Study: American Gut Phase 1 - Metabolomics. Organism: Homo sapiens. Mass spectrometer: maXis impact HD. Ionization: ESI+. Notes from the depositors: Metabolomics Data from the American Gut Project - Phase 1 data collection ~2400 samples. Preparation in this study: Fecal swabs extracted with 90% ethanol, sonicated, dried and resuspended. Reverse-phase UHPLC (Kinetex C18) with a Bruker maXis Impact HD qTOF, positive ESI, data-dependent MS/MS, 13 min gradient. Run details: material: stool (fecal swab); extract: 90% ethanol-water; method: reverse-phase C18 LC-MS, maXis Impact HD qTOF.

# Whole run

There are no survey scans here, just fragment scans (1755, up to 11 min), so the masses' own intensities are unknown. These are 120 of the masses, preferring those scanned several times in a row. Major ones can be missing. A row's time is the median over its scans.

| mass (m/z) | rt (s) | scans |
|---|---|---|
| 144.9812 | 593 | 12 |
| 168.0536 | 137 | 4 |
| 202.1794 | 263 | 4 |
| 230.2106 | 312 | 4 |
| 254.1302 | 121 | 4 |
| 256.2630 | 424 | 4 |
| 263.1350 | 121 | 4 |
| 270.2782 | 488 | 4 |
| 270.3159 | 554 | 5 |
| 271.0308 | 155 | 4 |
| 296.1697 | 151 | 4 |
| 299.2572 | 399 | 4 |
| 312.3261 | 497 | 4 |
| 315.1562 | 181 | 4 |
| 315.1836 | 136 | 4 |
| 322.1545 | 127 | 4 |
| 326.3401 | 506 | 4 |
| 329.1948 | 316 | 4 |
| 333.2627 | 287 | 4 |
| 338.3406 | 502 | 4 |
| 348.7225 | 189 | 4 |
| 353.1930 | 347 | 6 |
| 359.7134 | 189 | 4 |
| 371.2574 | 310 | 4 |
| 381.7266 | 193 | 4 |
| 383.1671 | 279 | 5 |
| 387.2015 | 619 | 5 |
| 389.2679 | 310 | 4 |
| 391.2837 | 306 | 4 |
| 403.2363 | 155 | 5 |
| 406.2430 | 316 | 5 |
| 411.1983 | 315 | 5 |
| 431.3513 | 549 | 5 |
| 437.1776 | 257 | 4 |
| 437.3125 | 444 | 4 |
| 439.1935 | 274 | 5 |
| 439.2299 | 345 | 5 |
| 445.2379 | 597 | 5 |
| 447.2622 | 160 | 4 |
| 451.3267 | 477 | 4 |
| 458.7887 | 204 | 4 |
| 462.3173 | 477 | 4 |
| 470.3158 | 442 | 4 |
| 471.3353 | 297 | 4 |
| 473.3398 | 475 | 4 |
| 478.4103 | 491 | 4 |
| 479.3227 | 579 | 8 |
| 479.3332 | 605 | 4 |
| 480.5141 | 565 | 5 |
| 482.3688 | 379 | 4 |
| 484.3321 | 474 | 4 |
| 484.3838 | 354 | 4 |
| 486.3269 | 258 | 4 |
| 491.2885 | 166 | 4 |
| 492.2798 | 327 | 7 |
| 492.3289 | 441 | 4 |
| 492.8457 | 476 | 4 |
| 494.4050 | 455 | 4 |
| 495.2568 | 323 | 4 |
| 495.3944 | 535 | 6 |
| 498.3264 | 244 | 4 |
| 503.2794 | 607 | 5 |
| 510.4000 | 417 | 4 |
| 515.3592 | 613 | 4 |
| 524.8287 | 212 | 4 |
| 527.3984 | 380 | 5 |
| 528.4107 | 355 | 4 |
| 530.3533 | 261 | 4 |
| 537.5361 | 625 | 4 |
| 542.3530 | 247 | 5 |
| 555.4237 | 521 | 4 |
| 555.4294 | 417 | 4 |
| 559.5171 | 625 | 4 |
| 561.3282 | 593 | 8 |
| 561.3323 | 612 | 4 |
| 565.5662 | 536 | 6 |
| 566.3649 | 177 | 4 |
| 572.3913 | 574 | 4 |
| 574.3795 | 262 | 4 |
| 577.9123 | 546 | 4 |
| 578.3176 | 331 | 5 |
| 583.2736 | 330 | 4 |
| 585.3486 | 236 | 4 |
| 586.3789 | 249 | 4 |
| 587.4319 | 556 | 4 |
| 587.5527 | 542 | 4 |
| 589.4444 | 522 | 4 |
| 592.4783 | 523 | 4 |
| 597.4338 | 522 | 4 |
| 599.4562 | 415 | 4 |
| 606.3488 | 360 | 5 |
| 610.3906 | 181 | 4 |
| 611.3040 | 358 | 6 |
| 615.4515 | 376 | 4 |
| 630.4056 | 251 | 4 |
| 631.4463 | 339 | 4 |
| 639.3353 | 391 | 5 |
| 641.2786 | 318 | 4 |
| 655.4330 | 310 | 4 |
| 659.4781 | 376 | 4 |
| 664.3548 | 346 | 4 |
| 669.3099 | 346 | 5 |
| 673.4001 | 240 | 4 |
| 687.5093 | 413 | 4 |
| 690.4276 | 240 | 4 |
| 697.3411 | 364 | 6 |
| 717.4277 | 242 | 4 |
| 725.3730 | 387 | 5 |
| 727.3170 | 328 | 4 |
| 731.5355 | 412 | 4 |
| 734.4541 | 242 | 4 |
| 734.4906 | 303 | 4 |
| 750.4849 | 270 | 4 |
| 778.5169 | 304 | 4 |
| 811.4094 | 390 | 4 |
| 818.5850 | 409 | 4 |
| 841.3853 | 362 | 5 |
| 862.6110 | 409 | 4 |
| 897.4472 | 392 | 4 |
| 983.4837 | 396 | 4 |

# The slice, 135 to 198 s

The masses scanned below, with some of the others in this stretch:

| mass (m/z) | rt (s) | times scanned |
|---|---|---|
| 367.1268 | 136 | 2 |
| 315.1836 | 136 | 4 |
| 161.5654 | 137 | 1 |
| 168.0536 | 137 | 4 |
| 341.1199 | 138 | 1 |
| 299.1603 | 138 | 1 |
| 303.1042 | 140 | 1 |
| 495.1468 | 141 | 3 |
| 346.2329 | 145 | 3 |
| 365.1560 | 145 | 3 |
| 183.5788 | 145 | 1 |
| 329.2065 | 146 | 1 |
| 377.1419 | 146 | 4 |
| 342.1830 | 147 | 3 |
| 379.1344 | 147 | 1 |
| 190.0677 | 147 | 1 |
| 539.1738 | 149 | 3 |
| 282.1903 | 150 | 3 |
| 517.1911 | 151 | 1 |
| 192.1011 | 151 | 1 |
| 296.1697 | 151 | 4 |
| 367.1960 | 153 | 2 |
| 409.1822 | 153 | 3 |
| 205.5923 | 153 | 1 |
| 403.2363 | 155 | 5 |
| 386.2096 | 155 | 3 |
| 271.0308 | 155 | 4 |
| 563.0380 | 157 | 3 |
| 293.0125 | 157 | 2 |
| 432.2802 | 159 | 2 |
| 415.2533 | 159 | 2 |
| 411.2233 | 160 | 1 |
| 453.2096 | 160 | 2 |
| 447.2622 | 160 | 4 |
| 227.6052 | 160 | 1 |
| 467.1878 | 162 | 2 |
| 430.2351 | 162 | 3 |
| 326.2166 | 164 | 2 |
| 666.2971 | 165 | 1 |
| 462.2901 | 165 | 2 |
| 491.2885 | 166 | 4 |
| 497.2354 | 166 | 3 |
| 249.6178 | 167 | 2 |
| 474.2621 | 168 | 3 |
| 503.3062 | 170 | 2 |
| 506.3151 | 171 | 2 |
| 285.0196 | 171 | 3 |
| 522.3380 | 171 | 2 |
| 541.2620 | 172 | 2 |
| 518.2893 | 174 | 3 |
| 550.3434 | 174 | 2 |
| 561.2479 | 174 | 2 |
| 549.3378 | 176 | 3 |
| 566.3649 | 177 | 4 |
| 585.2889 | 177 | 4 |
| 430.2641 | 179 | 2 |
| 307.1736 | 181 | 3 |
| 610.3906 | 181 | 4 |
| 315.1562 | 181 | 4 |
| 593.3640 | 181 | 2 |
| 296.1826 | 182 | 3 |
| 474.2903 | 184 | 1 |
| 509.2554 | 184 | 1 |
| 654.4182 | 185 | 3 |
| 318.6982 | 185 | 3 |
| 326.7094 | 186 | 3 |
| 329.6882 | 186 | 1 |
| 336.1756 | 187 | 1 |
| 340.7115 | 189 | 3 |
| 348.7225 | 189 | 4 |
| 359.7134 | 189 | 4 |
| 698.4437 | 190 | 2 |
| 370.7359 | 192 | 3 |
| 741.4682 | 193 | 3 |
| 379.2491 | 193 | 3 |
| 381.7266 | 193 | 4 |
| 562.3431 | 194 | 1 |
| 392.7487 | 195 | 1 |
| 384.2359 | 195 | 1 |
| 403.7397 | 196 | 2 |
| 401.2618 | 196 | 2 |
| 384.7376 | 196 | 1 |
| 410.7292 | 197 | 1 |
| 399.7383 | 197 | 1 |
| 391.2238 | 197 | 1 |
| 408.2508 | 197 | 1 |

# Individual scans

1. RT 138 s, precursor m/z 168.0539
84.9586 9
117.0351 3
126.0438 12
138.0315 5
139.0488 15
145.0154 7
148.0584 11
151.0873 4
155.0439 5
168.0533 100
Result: Losses from the precursor: C2H2O to 126.0438.

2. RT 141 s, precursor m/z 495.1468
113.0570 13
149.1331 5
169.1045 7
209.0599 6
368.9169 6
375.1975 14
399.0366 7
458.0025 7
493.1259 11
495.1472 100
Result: Tentative composition C21H28NaO12+.

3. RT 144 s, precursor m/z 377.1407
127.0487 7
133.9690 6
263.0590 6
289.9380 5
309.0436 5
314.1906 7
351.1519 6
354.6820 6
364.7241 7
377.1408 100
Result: Tentative composition C14H26NaO10+. This scan alone may not settle the call.

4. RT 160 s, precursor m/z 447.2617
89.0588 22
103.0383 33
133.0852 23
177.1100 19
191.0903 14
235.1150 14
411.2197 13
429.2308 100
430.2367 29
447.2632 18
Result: Small ions: 103.0383 C4H7O3+, 89.0588 C4H9O2+. Often a marker: 89.0588 (polyethylene glycol unit); isomers are possible. Formula candidates: C20H39N4O5S+, score 0.22.

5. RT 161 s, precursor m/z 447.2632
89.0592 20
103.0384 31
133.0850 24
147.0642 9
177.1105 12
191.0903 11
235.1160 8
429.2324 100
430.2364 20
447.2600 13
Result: Small ions: 103.0384 C4H7O3+, 89.0592 C4H9O2+. Often a marker: 89.0592 (polyethylene glycol unit); isomers are possible.

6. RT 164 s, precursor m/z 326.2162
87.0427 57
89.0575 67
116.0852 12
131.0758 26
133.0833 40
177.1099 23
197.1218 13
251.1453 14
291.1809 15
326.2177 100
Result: The ion is C14H32NO7+. This scan alone may not settle the call. Much of the strong signal is not assigned to this ion.

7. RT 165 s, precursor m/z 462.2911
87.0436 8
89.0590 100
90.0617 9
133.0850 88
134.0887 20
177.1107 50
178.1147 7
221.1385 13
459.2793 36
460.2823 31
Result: Ion C19H44NO11+, likely [M+NH4]+ of C19H40O11; structure open. This scan alone may not settle the call.
Peak assignments: 87.0436 C4H7O2+; 89.0590 C4H9O2+; 133.0850 C6H13O3+; 221.1385 C10H21O5+
Structure candidates for C19H40O11 [M+NH4]+, most likely first: OCCOCCOCCOCCOCCOCCOCCOCCOCCOCO (23%); COC(O)COCCOCCOCCOCCOCCOCCOCCOCCO (3%); none of these (74%)

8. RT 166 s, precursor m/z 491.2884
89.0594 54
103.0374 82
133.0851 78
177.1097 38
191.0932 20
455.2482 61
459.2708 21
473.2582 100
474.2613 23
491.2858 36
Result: Tentative composition C28H44O5P+. This spectrum alone may not be enough to confirm it.

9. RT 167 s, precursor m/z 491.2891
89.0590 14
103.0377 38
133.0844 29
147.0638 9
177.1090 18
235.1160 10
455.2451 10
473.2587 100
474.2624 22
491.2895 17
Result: Tentative composition C28H44O5P+. This spectrum alone may not be enough to confirm it. Much of the strong signal is not assigned to this ion.

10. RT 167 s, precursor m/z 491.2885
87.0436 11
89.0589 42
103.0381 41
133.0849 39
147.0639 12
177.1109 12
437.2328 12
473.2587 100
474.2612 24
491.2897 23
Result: Tentative composition C28H44O5P+. This spectrum alone may not be enough to confirm it.

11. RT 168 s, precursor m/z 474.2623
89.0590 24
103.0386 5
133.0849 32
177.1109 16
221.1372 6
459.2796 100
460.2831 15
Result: Small ions: 103.0386 C4H7O3+, 89.0590 C4H9O2+. Often a marker: 89.0590 (polyethylene glycol unit); isomers are possible.

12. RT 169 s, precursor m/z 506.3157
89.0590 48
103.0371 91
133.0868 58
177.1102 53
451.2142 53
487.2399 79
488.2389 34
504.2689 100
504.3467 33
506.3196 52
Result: Tentative composition C21H48NO12+. This scan alone may not settle the call. Much of the strong signal is not assigned to this ion.

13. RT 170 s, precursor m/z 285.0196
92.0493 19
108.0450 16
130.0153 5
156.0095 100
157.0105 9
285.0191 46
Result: Likely Sulfachloropyridazine, Nc1ccc(S(=O)(=O)Nc2ccc(Cl)nn2)cc1 (C10H9ClN4O2S, [M+H]+). Likely class: Benzene and substituted derivatives.
Peak assignments: 92.0493 C6H6N+; 108.0450 C6H6NO+; 156.0095 C4H4N4OS+•; 285.0191 C10H10ClN4O2S+ (precursor)
Structure candidates for C10H9ClN4O2S [M+H]+, most likely first: Sulfachloropyridazine, Nc1ccc(S(=O)(=O)Nc2ccc(Cl)nn2)cc1 (88%); Sulfaclozine, Nc1ccc(S(=O)(=O)Nc2cncc(Cl)n2)cc1 (4%); none of these (8%)

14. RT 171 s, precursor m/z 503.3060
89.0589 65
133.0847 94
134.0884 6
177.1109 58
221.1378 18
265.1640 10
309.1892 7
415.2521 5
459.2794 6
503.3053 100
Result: [M+H]+, C22H46O12, OCCOCCOCCOCCOCCOCCOCCOCCOCCOCCOCCO, undecaethylene glycol [level 2].
Peak assignments: 89.0589 C4H9O2+; 133.0847 C6H13O3+; 221.1378 C10H21O5+; 265.1640 C12H25O6+; 503.3053 C22H47O12+ (precursor)

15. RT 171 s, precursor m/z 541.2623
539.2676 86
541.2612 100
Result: Appears at about the same time as scan 14, and together they fit one molecule, C22H46O12, as [M+H]+ there and [M+K]+ here. That would make the ion C22H46KO12+.

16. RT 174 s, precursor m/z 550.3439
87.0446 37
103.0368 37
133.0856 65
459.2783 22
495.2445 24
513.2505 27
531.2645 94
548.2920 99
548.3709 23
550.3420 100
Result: Tentative composition C23H52NO13+. This scan alone may not settle the call. Much of the strong signal is not assigned to this ion.

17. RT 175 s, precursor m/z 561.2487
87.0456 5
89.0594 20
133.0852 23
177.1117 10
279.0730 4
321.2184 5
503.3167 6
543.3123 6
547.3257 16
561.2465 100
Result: Small ions: 89.0594 C4H9O2+. Often a marker: 89.0594 (polyethylene glycol unit); isomers are possible.

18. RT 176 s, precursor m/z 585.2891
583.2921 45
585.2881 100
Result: Tentative composition C24H50KO13+. This scan alone may not settle the call.

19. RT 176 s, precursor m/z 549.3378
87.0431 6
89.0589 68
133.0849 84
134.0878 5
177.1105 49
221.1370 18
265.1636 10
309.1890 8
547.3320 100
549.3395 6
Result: Small ions: 89.0589 C4H9O2+, 87.0431 C4H7O2+. Often a marker: 89.0589 (polyethylene glycol unit); isomers are possible.

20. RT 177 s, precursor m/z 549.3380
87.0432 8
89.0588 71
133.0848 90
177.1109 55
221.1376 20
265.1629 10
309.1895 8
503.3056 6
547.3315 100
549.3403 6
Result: Small ions: 89.0588 C4H9O2+, 87.0432 C4H7O2+. Often a marker: 89.0588 (polyethylene glycol unit); isomers are possible.

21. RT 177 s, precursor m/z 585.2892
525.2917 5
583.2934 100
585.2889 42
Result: Tentative composition C24H50KO13+. This ion alone may not settle the call. Much of the strong signal is not assigned to this ion.

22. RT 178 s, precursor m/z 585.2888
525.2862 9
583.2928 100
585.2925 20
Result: Tentative composition C24H50KO13+. This ion alone may not settle the call. Much of the strong signal is not assigned to this ion.

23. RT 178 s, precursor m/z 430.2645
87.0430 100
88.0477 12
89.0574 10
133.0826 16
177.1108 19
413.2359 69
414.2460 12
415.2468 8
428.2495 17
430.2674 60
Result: Losses from the precursor: NH3 to 413.2359. Small ions: 87.0430 C4H7O2+.

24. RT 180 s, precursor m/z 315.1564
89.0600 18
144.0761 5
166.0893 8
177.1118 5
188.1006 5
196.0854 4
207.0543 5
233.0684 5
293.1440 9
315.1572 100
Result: Small ions: 144.0761 C5H10N3O2+, 89.0600 C4H9O2+. Often a marker: 89.0600 (polyethylene glycol unit); isomers are possible.

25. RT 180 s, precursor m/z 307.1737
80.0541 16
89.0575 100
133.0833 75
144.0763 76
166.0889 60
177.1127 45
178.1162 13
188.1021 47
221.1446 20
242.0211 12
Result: Small ions: 144.0763 C5H10N3O2+.

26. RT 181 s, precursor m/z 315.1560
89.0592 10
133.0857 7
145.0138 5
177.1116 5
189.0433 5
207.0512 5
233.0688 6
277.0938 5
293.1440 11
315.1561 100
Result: Small ions: 145.0138 C5H5O5+, 89.0592 C4H9O2+. Often a marker: 89.0592 (polyethylene glycol unit); isomers are possible.

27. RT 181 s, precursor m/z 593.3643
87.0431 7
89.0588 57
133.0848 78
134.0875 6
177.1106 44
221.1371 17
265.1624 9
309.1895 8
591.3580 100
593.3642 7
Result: Small ions: 89.0588 C4H9O2+, 87.0431 C4H7O2+. Often a marker: 89.0588 (polyethylene glycol unit); isomers are possible.

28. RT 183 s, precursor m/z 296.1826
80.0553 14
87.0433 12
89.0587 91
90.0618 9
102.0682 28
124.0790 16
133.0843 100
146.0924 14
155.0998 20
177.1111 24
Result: Small ions: 89.0587 C4H9O2+, 87.0433 C4H7O2+. Often a marker: 89.0587 (polyethylene glycol unit); isomers are possible.

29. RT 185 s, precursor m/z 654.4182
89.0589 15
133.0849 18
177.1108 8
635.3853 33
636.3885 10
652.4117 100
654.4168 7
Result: Tentatively HO-PEG14-OH, OCCOCCOCCOCCOCCOCCOCCOCCOCCOCCOCCOCCOCCOCCO (C28H58O15, [M+NH4]+). The selected precursor is its M+2 isotope peak.

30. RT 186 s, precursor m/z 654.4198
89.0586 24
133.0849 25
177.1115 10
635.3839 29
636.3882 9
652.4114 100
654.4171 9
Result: Tentatively HO-PEG14-OH, OCCOCCOCCOCCOCCOCCOCCOCCOCCOCCOCCOCCOCCOCCO (C28H58O15, [M+NH4]+). The selected precursor is its M+2 isotope peak.

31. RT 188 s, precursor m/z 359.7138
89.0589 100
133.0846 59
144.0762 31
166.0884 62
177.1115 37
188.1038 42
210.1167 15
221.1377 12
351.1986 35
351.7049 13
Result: Small ions: 144.0762 C5H10N3O2+, 89.0589 C4H9O2+. Often a marker: 89.0589 (polyethylene glycol unit); isomers are possible.

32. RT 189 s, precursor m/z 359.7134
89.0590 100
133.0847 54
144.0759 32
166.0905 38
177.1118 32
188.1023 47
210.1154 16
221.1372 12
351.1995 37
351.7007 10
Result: Small ions: 144.0759 C5H10N3O2+, 89.0590 C4H9O2+. Often a marker: 89.0590 (polyethylene glycol unit); isomers are possible.

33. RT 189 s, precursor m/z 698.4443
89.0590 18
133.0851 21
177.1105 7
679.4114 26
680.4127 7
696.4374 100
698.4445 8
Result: Likely HO-PEG15-OH, OCCOCCOCCOCCOCCOCCOCCOCCOCCOCCOCCOCCOCCOCCOCCO (C30H62O16, [M+NH4]+). The selected precursor is its M+2 isotope peak.

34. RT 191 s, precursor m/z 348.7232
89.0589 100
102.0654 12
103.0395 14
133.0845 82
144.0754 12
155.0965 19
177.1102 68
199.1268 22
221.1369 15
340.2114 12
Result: Small ions: 103.0395 C4H7O3+, 102.0654 C3H8N3O+, 89.0589 C4H9O2+. Often a marker: 89.0589 (polyethylene glycol unit); isomers are possible.

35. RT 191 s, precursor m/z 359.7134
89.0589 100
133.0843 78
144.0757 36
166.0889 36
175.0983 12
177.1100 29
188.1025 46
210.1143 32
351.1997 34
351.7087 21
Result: Small ions: 144.0757 C5H10N3O2+, 89.0589 C4H9O2+. Often a marker: 89.0589 (polyethylene glycol unit); isomers are possible.

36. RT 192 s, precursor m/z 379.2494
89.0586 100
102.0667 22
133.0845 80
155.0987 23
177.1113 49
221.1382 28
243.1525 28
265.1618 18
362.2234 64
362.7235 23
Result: Tentative composition C22H35O5+. This scan alone may not settle the call.

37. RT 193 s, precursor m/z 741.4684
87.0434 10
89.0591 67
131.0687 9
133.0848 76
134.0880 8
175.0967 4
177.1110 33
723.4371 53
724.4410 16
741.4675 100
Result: Small ions: 89.0591 C4H9O2+, 87.0434 C4H7O2+. Often a marker: 89.0591 (polyethylene glycol unit); isomers are possible. Formula candidates: C42H65N2O9+, score 0.22.

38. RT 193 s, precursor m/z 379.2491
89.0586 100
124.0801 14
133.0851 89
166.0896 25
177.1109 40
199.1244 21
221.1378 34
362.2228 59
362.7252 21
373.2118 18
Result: Tentative composition C22H35O5+. This scan alone may not settle the call.

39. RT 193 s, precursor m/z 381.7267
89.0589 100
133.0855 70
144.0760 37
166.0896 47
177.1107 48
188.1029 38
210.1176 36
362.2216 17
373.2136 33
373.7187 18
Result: Small ions: 144.0760 C5H10N3O2+, 89.0589 C4H9O2+. Often a marker: 89.0589 (polyethylene glycol unit); isomers are possible.

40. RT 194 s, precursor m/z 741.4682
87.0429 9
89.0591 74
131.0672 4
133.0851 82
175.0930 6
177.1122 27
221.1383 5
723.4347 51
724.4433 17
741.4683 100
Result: Losses from the precursor: NH3 to 724.4433. Small ions: 89.0591 C4H9O2+. Often a marker: 89.0591 (polyethylene glycol unit); isomers are possible.

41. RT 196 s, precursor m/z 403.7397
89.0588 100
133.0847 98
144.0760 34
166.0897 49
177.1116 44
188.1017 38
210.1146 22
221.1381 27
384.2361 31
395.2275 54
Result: Small ions: 144.0760 C5H10N3O2+, 89.0588 C4H9O2+. Often a marker: 89.0588 (polyethylene glycol unit); isomers are possible.

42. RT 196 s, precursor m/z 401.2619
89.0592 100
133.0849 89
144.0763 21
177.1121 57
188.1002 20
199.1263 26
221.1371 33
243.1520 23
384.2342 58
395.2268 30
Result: Tentative composition C20H37N2O6+. This scan alone may not settle the call.
Peak assignments: 89.0592 C4H9O2+; 133.0849 C6H13O3+; 221.1371 C10H21O5+

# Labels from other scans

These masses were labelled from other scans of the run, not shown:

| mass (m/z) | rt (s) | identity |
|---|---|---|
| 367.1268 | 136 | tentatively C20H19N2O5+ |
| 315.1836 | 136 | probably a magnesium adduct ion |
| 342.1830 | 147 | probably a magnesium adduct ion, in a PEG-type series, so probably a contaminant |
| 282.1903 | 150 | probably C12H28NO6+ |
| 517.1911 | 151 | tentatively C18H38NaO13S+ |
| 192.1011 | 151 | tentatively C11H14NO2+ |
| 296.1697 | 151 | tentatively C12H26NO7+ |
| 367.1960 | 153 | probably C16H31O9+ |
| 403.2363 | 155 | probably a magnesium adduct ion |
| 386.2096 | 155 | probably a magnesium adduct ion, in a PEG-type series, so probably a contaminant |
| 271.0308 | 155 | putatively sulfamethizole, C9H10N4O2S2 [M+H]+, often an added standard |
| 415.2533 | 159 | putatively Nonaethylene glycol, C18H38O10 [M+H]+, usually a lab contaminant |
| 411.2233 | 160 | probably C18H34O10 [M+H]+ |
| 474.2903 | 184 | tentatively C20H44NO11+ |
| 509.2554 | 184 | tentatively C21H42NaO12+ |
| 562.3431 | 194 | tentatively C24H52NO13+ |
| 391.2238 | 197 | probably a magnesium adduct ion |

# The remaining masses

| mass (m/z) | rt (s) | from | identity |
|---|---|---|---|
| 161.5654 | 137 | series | probably an ethoxylated polymer, in a series with steps of C2H4O |
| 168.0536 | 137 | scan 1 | unknown |
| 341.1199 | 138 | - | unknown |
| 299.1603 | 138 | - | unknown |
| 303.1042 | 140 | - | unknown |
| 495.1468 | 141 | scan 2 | tentatively C21H28NaO12+ |
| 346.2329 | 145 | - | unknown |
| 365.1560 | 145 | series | probably an ethoxylated polymer, in a series with steps of C2H4O |
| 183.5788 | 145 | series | probably an ethoxylated polymer, in a series with steps of C2H4O |
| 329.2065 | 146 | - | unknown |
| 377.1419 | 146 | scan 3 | tentatively C14H26NaO10+ |
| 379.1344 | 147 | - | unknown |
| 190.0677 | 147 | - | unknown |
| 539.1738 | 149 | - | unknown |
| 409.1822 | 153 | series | probably an ethoxylated polymer, in a series with steps of C2H4O |
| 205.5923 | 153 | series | probably an ethoxylated polymer, in a series with steps of C2H4O |
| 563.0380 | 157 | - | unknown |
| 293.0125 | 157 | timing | probably [M+Na]+ of the molecule that gives 271.0308 (putatively sulfamethizole), often an added standard |
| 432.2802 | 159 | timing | probably [M+NH4]+ of the molecule that gives 415.2533 (putatively Nonaethylene glycol), usually a lab contaminant |
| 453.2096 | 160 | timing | probably [M+K]+ of the molecule that gives 415.2533 (putatively Nonaethylene glycol), usually a lab contaminant |
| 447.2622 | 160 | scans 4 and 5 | unknown |
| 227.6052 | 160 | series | probably an ethoxylated polymer, in a series with steps of C2H4O |
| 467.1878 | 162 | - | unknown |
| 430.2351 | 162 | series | probably an ethoxylated polymer, in a series with steps of C2H4O |
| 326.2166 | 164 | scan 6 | probably C14H32NO7+ (the spectrum may be mixed) |
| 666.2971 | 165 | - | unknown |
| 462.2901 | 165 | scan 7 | probably C19H40O11 [M+NH4]+, in a PEG-type series, so probably a contaminant |
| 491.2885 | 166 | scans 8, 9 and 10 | tentatively C28H44O5P+ |
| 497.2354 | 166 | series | probably an ethoxylated polymer, in a series with steps of C2H4O |
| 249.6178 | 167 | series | probably an ethoxylated polymer, in a series with steps of C2H4O |
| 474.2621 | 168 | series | probably an ethoxylated polymer, in a series with steps of C2H4O |
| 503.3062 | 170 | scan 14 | putatively undecaethylene glycol, C22H46O12 [M+H]+, usually a lab contaminant |
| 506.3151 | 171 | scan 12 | tentatively C21H48NO12+ (the spectrum may be mixed), in a PEG-type series, so probably a contaminant |
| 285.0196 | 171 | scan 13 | likely Sulfachloropyridazine, C10H9ClN4O2S [M+H]+, often an added standard |
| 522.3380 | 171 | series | probably an ethoxylated polymer, in a series with steps of C2H4O |
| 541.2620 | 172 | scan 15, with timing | probably [M+K]+ of the molecule that gives 503.3062 (putatively undecaethylene glycol), usually a lab contaminant |
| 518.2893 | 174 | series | probably an ethoxylated polymer, in a series with steps of C2H4O |
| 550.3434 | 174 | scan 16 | tentatively C23H52NO13+ (the spectrum may be mixed), in a PEG-type series, so probably a contaminant |
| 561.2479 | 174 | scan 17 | unknown |
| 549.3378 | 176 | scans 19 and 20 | unknown |
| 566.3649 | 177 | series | probably an ethoxylated polymer, in a series with steps of C2H4O |
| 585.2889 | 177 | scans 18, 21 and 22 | tentatively C24H50KO13+ |
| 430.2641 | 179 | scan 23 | unknown |
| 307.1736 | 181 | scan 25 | unknown |
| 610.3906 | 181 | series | probably an ethoxylated polymer, in a series with steps of C2H4O |
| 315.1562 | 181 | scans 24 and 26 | unknown |
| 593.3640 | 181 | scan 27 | unknown |
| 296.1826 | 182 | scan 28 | unknown |
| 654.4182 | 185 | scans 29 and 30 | perhaps an isotope peak of C28H62NO15+, in a PEG-type series, so probably a contaminant |
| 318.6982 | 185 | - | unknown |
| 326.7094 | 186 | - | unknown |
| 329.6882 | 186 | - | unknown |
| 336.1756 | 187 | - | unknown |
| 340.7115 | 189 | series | probably an ethoxylated polymer, in a series with steps of C2H4O |
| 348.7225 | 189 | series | probably an ethoxylated polymer, in a series with steps of C2H4O |
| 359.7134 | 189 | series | probably an ethoxylated polymer, in a series with steps of C2H4O |
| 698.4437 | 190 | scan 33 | perhaps an isotope peak of C30H66NO16+, in a PEG-type series, so probably a contaminant |
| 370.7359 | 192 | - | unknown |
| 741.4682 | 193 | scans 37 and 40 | unknown |
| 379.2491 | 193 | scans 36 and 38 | tentatively C22H35O5+, in a PEG-type series, so probably a contaminant |
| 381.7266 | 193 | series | probably an ethoxylated polymer, in a series with steps of C2H4O |
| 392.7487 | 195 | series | probably an ethoxylated polymer, in a series with steps of C2H4O |
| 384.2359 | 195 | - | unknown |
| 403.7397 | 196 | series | probably an ethoxylated polymer, in a series with steps of C2H4O |
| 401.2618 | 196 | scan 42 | tentatively C20H37N2O6+ |
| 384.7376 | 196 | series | probably an ethoxylated polymer, in a series with steps of C2H4O |
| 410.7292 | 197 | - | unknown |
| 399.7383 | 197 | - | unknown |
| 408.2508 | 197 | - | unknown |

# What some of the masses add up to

- At 155 s, 2 masses probably come from one molecule, putatively sulfamethizole (C9H10N4O2S2), often an added standard: 271.0308 [M+H]+ and 293.0125 [M+Na]+.
- At 159 s, 3 masses probably come from one molecule, putatively Nonaethylene glycol (C18H38O10), usually a lab contaminant: 415.2533 [M+H]+, 432.2802 [M+NH4]+ and 453.2096 [M+K]+.
- At 170 s, 2 masses probably come from one molecule, putatively undecaethylene glycol (C22H46O12), usually a lab contaminant: 503.3062 [M+H]+ and 541.2620 [M+K]+.